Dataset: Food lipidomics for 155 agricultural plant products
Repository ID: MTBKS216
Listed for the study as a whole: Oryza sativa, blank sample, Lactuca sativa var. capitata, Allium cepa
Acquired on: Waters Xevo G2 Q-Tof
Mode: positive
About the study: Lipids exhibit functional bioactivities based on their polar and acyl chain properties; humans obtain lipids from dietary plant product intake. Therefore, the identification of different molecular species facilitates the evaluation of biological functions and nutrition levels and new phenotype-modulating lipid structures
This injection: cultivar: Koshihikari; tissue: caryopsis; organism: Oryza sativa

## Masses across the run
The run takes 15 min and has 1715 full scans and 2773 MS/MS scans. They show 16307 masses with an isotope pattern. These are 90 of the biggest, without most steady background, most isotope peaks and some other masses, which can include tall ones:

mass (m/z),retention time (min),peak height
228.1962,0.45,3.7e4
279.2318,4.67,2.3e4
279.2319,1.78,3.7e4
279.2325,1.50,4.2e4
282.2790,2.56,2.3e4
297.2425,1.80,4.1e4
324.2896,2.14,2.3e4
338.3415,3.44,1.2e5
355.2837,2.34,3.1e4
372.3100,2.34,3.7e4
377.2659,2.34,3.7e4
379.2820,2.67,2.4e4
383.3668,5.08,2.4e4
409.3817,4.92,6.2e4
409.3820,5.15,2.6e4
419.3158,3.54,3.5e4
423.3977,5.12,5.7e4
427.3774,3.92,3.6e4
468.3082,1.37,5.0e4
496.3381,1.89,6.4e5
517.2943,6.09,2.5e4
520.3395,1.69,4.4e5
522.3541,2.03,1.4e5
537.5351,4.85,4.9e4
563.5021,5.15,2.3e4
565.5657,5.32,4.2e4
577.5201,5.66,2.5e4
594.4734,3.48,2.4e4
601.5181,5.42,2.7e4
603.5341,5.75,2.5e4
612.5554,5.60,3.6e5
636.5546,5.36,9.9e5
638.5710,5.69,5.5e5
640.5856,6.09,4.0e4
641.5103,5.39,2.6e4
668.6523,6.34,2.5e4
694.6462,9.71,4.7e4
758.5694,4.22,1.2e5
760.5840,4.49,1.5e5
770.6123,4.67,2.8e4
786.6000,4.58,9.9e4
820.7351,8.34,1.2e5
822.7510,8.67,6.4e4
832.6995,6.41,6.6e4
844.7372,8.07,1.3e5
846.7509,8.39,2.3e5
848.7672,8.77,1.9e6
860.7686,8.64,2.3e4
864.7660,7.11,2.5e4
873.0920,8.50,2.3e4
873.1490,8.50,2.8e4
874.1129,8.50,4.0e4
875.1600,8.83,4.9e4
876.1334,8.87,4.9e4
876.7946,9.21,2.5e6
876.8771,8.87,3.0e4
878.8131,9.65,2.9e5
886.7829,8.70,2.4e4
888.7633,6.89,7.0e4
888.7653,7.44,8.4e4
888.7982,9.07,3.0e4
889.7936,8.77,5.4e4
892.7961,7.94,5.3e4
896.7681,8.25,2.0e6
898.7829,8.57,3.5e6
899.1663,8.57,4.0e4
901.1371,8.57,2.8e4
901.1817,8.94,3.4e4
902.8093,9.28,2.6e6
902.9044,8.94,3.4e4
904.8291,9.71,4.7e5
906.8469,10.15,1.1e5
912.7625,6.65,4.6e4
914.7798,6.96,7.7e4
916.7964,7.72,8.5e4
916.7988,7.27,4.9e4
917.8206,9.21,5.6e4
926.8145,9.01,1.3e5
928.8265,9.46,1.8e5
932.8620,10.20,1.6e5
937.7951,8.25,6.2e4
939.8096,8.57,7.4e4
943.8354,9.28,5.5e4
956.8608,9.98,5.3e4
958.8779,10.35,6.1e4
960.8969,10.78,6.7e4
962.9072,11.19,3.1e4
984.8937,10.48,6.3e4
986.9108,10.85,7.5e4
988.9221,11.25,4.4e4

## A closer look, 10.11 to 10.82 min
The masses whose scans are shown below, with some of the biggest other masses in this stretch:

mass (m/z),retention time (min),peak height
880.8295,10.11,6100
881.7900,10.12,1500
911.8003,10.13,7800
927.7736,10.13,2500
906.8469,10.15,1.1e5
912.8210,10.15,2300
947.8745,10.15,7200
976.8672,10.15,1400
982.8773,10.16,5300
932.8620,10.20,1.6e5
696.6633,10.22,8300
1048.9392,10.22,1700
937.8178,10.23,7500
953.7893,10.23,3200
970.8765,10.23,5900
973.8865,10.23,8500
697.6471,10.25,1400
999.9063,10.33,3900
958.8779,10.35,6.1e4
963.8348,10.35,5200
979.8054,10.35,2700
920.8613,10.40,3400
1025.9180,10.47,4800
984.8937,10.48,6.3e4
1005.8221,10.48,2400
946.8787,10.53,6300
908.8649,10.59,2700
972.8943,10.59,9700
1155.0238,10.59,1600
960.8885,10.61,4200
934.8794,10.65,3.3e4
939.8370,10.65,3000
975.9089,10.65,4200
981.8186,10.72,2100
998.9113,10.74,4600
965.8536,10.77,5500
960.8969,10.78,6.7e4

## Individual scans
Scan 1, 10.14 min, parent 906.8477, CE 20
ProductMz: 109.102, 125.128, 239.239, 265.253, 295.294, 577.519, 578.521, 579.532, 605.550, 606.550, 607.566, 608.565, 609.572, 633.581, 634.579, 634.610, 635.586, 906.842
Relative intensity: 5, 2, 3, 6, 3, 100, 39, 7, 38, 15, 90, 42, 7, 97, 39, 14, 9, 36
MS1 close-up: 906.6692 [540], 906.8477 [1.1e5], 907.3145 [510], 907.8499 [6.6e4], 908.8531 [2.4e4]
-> The ion is C57H112NO6+. Class: Glycerolipids.
Peak assignments: 109.102 = C8H13+ | 265.253 = C18H33O+ | 577.519 = C37H69O4+ | 579.532 = C37H71O4+ | 605.550 = C39H73O4+ | 606.550 = C38H72NO4+ | 607.566 = C39H75O4+ | 608.565 = C38H74NO4+ | 633.581 = C41H77O4+ | 634.579 = C40H76NO4+ | 634.610 = C41H80NO3+ | 906.842 = C57H112NO6+ (precursor)

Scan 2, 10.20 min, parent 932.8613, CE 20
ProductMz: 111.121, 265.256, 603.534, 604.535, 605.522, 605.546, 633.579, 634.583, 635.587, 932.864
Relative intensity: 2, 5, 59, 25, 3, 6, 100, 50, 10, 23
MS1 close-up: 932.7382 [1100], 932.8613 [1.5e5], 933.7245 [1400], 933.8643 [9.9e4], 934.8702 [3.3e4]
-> The ion is C59H114NO6+. Class: Glycerolipids.
Peak assignments: 603.534 = C39H71O4+ | 605.546 = C39H73O4+ | 633.579 = C41H77O4+ | 932.864 = C59H114NO6+ (precursor)

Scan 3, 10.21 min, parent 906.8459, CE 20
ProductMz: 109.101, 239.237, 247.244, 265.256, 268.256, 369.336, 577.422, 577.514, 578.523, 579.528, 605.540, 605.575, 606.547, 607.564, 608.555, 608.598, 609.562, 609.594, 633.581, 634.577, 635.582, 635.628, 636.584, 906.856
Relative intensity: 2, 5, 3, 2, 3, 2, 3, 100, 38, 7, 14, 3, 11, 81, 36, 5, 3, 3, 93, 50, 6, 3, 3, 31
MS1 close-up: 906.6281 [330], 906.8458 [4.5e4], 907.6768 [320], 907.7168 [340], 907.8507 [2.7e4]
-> The ion is C57H112NO6+. Class: Glycerolipids.
Peak assignments: 239.237 = C16H31O+ | 606.547 = C38H72NO4+ | 607.564 = C39H75O4+ | 608.598 = C39H78NO3+ | 633.581 = C41H77O4+ | 634.577 = C40H76NO4+ | 906.856 = C57H112NO6+ (precursor)

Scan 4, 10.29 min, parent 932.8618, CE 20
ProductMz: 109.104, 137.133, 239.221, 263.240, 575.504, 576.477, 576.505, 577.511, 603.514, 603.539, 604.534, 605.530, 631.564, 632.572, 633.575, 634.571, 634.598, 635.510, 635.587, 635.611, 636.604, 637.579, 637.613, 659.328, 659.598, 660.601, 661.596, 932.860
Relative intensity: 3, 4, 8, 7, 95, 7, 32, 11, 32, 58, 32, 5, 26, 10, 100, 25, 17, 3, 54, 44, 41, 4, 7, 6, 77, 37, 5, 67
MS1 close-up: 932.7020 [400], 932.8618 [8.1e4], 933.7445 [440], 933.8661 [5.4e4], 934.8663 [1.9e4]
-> The ion is C59H114NO6+. Class: Glycerolipids.
Peak assignments: 137.133 = C10H17+ | 575.504 = C37H67O4+ | 603.539 = C39H71O4+ | 604.534 = C38H70NO4+ | 631.564 = C41H75O4+ | 659.598 = C43H79O4+ | 932.860 = C59H114NO6+ (precursor)

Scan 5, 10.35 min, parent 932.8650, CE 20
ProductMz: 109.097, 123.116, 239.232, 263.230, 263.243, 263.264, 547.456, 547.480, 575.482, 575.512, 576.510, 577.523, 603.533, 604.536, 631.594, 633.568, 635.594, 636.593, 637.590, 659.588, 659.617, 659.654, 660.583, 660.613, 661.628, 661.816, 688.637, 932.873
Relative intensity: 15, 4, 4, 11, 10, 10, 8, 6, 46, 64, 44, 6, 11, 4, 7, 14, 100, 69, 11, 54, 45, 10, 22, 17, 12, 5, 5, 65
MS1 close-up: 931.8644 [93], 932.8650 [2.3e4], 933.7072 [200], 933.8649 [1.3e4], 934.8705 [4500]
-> The ion is C59H114NO6+. Class: Glycerolipids. A better scan would help confirm this.
Peak assignments: 123.116 = C9H15+ | 577.523 = C37H69O4+ | 603.533 = C39H71O4+ | 635.594 = C41H79O4+ | 636.593 = C40H78NO4+ | 659.617 = C40H83O6+ | 660.613 = C39H82NO6+ | 932.873 = C59H114NO6+ (precursor)

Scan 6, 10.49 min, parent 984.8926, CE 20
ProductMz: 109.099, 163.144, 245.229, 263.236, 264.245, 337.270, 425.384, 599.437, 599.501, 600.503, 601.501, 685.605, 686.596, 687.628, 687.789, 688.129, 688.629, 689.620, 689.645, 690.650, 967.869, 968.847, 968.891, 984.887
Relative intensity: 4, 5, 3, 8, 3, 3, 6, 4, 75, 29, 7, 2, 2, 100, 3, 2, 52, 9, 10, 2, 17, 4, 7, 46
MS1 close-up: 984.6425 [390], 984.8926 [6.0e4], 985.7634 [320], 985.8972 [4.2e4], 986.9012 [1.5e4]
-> The ion is C63H118NO6+. Class: Glycerolipids.
Peak assignments: 263.236 = C18H31O+ | 599.501 = C39H67O4+ | 687.628 = C45H83O4+ | 688.629 = C44H82NO4+ | 689.645 = C45H85O4+ | 967.869 = C63H115O6+ loss of NH3 | 984.887 = C63H118NO6+ (precursor)

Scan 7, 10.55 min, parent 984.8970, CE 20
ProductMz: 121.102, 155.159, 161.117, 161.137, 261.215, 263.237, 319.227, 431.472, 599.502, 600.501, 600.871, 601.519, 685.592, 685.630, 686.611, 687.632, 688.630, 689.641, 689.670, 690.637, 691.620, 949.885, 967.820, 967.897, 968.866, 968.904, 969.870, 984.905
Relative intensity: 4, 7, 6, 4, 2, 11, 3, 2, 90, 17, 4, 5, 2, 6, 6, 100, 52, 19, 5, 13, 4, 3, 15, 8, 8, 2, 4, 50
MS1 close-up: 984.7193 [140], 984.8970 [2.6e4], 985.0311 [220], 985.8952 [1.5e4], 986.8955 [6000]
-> Level 3: TG 60:4 | C63H114O6 | [M+NH4]+.
Peak assignments: 121.102 = C9H13+ | 161.117 = C8H17O3+ | 263.237 = C18H31O+ | 599.502 = C39H67O4+ | 600.501 = C38H66NO4+ | 601.519 = C39H69O4+ | 685.630 = C42H85O6+ | 686.611 = C44H80NO4+ | 687.632 = C45H83O4+ | 689.641 = C45H85O4+ | 968.866 = C62H114NO6+ loss of CH4 | 984.905 = C63H118NO6+ (precursor)

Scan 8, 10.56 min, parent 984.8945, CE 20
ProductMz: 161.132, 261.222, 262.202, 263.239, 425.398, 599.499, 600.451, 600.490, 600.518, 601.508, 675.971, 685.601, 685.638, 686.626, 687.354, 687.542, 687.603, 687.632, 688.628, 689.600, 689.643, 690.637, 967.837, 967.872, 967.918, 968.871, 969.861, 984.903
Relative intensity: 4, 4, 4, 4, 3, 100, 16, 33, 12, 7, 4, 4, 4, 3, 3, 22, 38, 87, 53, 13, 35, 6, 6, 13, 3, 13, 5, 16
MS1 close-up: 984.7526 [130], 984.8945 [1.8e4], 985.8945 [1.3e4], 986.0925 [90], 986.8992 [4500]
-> The ion is C63H118NO6+.
Peak assignments: 262.202 = C13H28NO4+ | 599.499 = C39H67O4+ | 600.518 = C35H70NO6+ | 687.632 = C45H83O4+ | 688.628 = C44H82NO4+ | 689.643 = C45H85O4+ | 690.637 = C44H84NO4+ | 967.872 = C63H115O6+ loss of NH3 | 968.871 = C62H114NO6+ loss of CH4 | 984.903 = C63H118NO6+ (precursor)

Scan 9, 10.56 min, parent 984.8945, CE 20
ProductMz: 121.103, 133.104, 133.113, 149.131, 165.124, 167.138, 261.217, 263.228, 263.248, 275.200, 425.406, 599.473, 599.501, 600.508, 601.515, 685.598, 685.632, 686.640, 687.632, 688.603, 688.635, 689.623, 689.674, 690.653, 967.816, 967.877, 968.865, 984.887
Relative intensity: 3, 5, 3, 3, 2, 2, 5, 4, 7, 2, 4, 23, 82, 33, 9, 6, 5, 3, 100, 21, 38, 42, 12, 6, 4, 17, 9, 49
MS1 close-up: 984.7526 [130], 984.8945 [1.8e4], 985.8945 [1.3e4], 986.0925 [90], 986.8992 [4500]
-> Level 3: TG 60:4 | C63H114O6 | [M+NH4]+. Only the total of carbons and double bonds is known.
Peak assignments: 599.501 = C39H67O4+ | 601.515 = C39H69O4+ | 685.632 = C42H85O6+ | 687.632 = C45H83O4+ | 968.865 = C62H114NO6+ loss of CH4 | 984.887 = C63H118NO6+ (precursor)

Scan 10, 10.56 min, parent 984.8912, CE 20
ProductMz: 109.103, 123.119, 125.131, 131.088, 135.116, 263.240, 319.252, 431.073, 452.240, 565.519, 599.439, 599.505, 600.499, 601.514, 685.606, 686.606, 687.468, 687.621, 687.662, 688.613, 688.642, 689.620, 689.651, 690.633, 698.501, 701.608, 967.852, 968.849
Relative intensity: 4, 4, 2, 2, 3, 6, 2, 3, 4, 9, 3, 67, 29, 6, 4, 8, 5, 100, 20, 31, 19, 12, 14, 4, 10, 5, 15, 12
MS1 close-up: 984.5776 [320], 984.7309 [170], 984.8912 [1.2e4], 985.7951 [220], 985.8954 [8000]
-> The ion is C63H118NO6+. Class: Glycerolipids. A better scan would help confirm this.
Peak assignments: 565.519 = C36H69O4+ | 599.505 = C39H67O4+ | 600.499 = C38H66NO4+ | 686.606 = C44H80NO4+ | 687.662 = C46H87O3+ | 688.642 = C41H86NO6+ | 701.608 = C45H81O5+

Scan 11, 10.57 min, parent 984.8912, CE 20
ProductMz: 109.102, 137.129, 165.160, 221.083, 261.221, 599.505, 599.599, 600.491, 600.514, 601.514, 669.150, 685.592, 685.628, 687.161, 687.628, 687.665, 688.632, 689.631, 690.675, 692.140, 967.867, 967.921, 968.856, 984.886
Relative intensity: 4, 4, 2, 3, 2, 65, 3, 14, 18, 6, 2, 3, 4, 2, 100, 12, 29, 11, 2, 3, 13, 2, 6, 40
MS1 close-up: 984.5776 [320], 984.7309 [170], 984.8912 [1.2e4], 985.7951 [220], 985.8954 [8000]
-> Level 3: TG 60:4 | C63H114O6 | [M+NH4]+. Sum composition; the individual chains are not resolved.
Peak assignments: 599.505 = C39H67O4+ | 601.514 = C39H69O4+ | 687.628 = C45H83O4+ | 687.665 = C46H87O3+ | 967.867 = C63H115O6+ loss of NH3 | 968.856 = C62H114NO6+ loss of CH4 | 984.886 = C63H118NO6+ (precursor)

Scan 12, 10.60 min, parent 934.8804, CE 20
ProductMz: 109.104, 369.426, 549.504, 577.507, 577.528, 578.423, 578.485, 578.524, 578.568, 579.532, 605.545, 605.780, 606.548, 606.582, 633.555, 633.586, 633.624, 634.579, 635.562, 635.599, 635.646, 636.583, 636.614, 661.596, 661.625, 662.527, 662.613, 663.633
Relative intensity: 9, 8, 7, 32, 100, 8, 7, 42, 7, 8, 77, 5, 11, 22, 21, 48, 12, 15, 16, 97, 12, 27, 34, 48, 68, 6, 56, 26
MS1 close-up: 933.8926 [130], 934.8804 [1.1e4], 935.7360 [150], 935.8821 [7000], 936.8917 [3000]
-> The ion is C59H116NO6+.
Peak assignments: 579.532 = C37H71O4+ | 605.545 = C39H73O4+ | 606.582 = C39H76NO3+ | 633.586 = C41H77O4+ | 634.579 = C40H76NO4+ | 635.562 = C40H75O5+ | 635.599 = C41H79O4+ | 662.613 = C42H80NO4+ | 663.633 = C43H83O4+

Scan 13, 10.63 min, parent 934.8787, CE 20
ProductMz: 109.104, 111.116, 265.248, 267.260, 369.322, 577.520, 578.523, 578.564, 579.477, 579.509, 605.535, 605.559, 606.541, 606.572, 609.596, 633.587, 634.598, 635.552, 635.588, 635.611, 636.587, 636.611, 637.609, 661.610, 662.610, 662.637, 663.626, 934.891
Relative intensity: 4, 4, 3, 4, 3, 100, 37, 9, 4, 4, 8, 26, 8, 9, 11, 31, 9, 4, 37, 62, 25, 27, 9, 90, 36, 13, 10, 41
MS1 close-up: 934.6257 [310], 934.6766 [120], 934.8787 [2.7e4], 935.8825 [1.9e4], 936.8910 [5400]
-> The ion is C59H116NO6+. Class: Glycerolipids.
Peak assignments: 577.520 = C37H69O4+ | 606.541 = C38H72NO4+ | 637.609 = C41H81O4+ | 661.610 = C43H81O4+ | 662.610 = C42H80NO4+ | 663.626 = C43H83O4+

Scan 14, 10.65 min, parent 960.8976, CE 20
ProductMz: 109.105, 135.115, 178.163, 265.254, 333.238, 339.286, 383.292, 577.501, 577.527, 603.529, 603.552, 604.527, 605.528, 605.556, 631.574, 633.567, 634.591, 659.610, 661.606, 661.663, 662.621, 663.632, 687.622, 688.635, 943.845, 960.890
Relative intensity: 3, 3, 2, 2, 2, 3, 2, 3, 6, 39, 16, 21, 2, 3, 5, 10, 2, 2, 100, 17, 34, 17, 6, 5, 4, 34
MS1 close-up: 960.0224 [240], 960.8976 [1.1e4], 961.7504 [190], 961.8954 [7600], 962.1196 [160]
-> The ion is C61H118NO6+. A better scan would help confirm this.

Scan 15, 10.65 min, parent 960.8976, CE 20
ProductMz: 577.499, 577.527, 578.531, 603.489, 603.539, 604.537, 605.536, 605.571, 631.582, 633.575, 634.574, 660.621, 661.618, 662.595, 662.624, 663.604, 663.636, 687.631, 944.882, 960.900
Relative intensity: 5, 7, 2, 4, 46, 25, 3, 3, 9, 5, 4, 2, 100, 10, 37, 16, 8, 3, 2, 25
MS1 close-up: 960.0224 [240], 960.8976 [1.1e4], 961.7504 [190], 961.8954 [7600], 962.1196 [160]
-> [M+NH4]+ of TG 58:2, C61H114O6 (rule-based lipid annotation).
Peak assignments: 603.539 = C39H71O4+ | 631.582 = C38H79O6+ | 661.618 = C43H81O4+ | 960.900 = C61H118NO6+ (precursor)

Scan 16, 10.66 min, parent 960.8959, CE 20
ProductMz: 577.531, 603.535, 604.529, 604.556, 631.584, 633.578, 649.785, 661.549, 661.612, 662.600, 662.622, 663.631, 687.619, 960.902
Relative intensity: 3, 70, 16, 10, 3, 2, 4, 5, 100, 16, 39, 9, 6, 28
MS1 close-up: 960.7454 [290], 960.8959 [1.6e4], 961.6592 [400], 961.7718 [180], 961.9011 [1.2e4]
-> triacylglycerol; TG 58:2; C61H114O6; [M+NH4]+.
Peak assignments: 603.535 = C39H71O4+ | 604.529 = C38H70NO4+ | 604.556 = C35H74NO6+ | 661.612 = C43H81O4+ | 663.631 = C43H83O4+ | 960.902 = C61H118NO6+ (precursor)

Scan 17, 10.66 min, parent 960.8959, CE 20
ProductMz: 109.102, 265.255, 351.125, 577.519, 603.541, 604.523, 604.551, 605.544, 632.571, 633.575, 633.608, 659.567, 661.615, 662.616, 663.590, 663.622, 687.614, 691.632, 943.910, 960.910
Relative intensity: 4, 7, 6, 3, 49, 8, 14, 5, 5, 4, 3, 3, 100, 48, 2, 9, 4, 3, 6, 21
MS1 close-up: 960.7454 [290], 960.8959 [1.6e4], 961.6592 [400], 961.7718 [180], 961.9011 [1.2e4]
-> The ion is C61H118NO6+. Class: Glycerolipids.
Peak assignments: 604.551 = C35H74NO6+ | 661.615 = C43H81O4+

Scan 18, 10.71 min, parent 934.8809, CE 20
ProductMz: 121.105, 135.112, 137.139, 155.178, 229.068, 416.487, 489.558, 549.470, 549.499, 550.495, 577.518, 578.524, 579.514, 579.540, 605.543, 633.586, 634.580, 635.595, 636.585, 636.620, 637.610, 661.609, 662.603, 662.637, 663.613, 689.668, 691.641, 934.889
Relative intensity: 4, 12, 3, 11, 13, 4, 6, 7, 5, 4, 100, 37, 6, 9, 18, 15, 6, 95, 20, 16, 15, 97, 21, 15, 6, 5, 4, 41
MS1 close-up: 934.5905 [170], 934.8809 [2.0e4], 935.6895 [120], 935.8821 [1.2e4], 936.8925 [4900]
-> The ion is C59H116NO6+. Class: Glycerolipids.
Peak assignments: 155.178 = C11H23+ | 577.518 = C37H69O4+ | 633.586 = C41H77O4+ | 634.580 = C40H76NO4+ | 635.595 = C41H79O4+ | 637.610 = C41H81O4+ | 661.609 = C43H81O4+ | 662.603 = C42H80NO4+ | 934.889 = C59H116NO6+ (precursor)

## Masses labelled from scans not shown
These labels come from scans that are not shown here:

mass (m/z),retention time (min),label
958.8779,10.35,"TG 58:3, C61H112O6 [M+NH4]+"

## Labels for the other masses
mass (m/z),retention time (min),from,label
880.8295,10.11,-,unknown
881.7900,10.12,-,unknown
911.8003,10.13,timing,probably [M+Na]+ of the molecule that gives 906.8469 (C57H108O6)
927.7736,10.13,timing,probably [M+K]+ of the molecule that gives 906.8469 (C57H108O6)
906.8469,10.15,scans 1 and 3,"C57H112NO6+, which with 911.8003 and 927.7736 fits [M+NH4]+ of C57H108O6"
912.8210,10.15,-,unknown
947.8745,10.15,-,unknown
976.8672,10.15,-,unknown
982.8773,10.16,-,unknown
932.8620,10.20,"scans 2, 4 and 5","C59H114NO6+, which with 937.8178 and 953.7893 fits [M+NH4]+ of C59H110O6"
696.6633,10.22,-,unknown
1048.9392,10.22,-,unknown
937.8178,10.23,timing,probably [M+Na]+ of the molecule that gives 932.8620 (C59H110O6)
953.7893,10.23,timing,probably [M+K]+ of the molecule that gives 932.8620 (C59H110O6)
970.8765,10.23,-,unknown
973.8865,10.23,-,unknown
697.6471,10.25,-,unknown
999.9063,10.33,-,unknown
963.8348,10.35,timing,probably [M+Na]+ of the molecule that gives 958.8779 (TG 58:3)
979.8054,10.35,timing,probably [M+K]+ of the molecule that gives 958.8779 (TG 58:3)
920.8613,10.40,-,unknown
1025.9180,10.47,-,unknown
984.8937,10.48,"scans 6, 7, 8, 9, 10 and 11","TG 60:4, C63H114O6 [M+NH4]+"
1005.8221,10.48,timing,probably [M+K]+ of the molecule that gives 984.8937 (TG 60:4)
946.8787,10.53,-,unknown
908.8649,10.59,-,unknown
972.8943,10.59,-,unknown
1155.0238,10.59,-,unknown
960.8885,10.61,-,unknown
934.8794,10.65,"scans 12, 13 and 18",C59H116NO6+
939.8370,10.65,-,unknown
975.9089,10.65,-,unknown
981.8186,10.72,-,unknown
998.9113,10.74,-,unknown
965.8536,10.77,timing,probably [M+Na]+ of the molecule that gives 960.8969 (TG 58:2)
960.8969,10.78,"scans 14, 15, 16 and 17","TG 58:2, C61H114O6 [M+NH4]+"

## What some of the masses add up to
- At 10.15 min, 3 masses probably come from one molecule, C57H108O6: 906.8469 [M+NH4]+, 911.8003 [M+Na]+ and 927.7736 [M+K]+.
- At 10.20 min, 3 masses probably come from one molecule, C59H110O6: 932.8620 [M+NH4]+, 937.8178 [M+Na]+ and 953.7893 [M+K]+.
- At 10.35 min, 3 masses probably come from one molecule, TG 58:3 (C61H112O6): 958.8779 [M+NH4]+, 963.8348 [M+Na]+ and 979.8054 [M+K]+.
- At 10.48 min, 2 masses probably come from one molecule, TG 60:4 (C63H114O6): 984.8937 [M+NH4]+ and 1005.8221 [M+K]+.
- At 10.78 min, 2 masses probably come from one molecule, TG 58:2 (C61H114O6): 960.8969 [M+NH4]+ and 965.8536 [M+Na]+.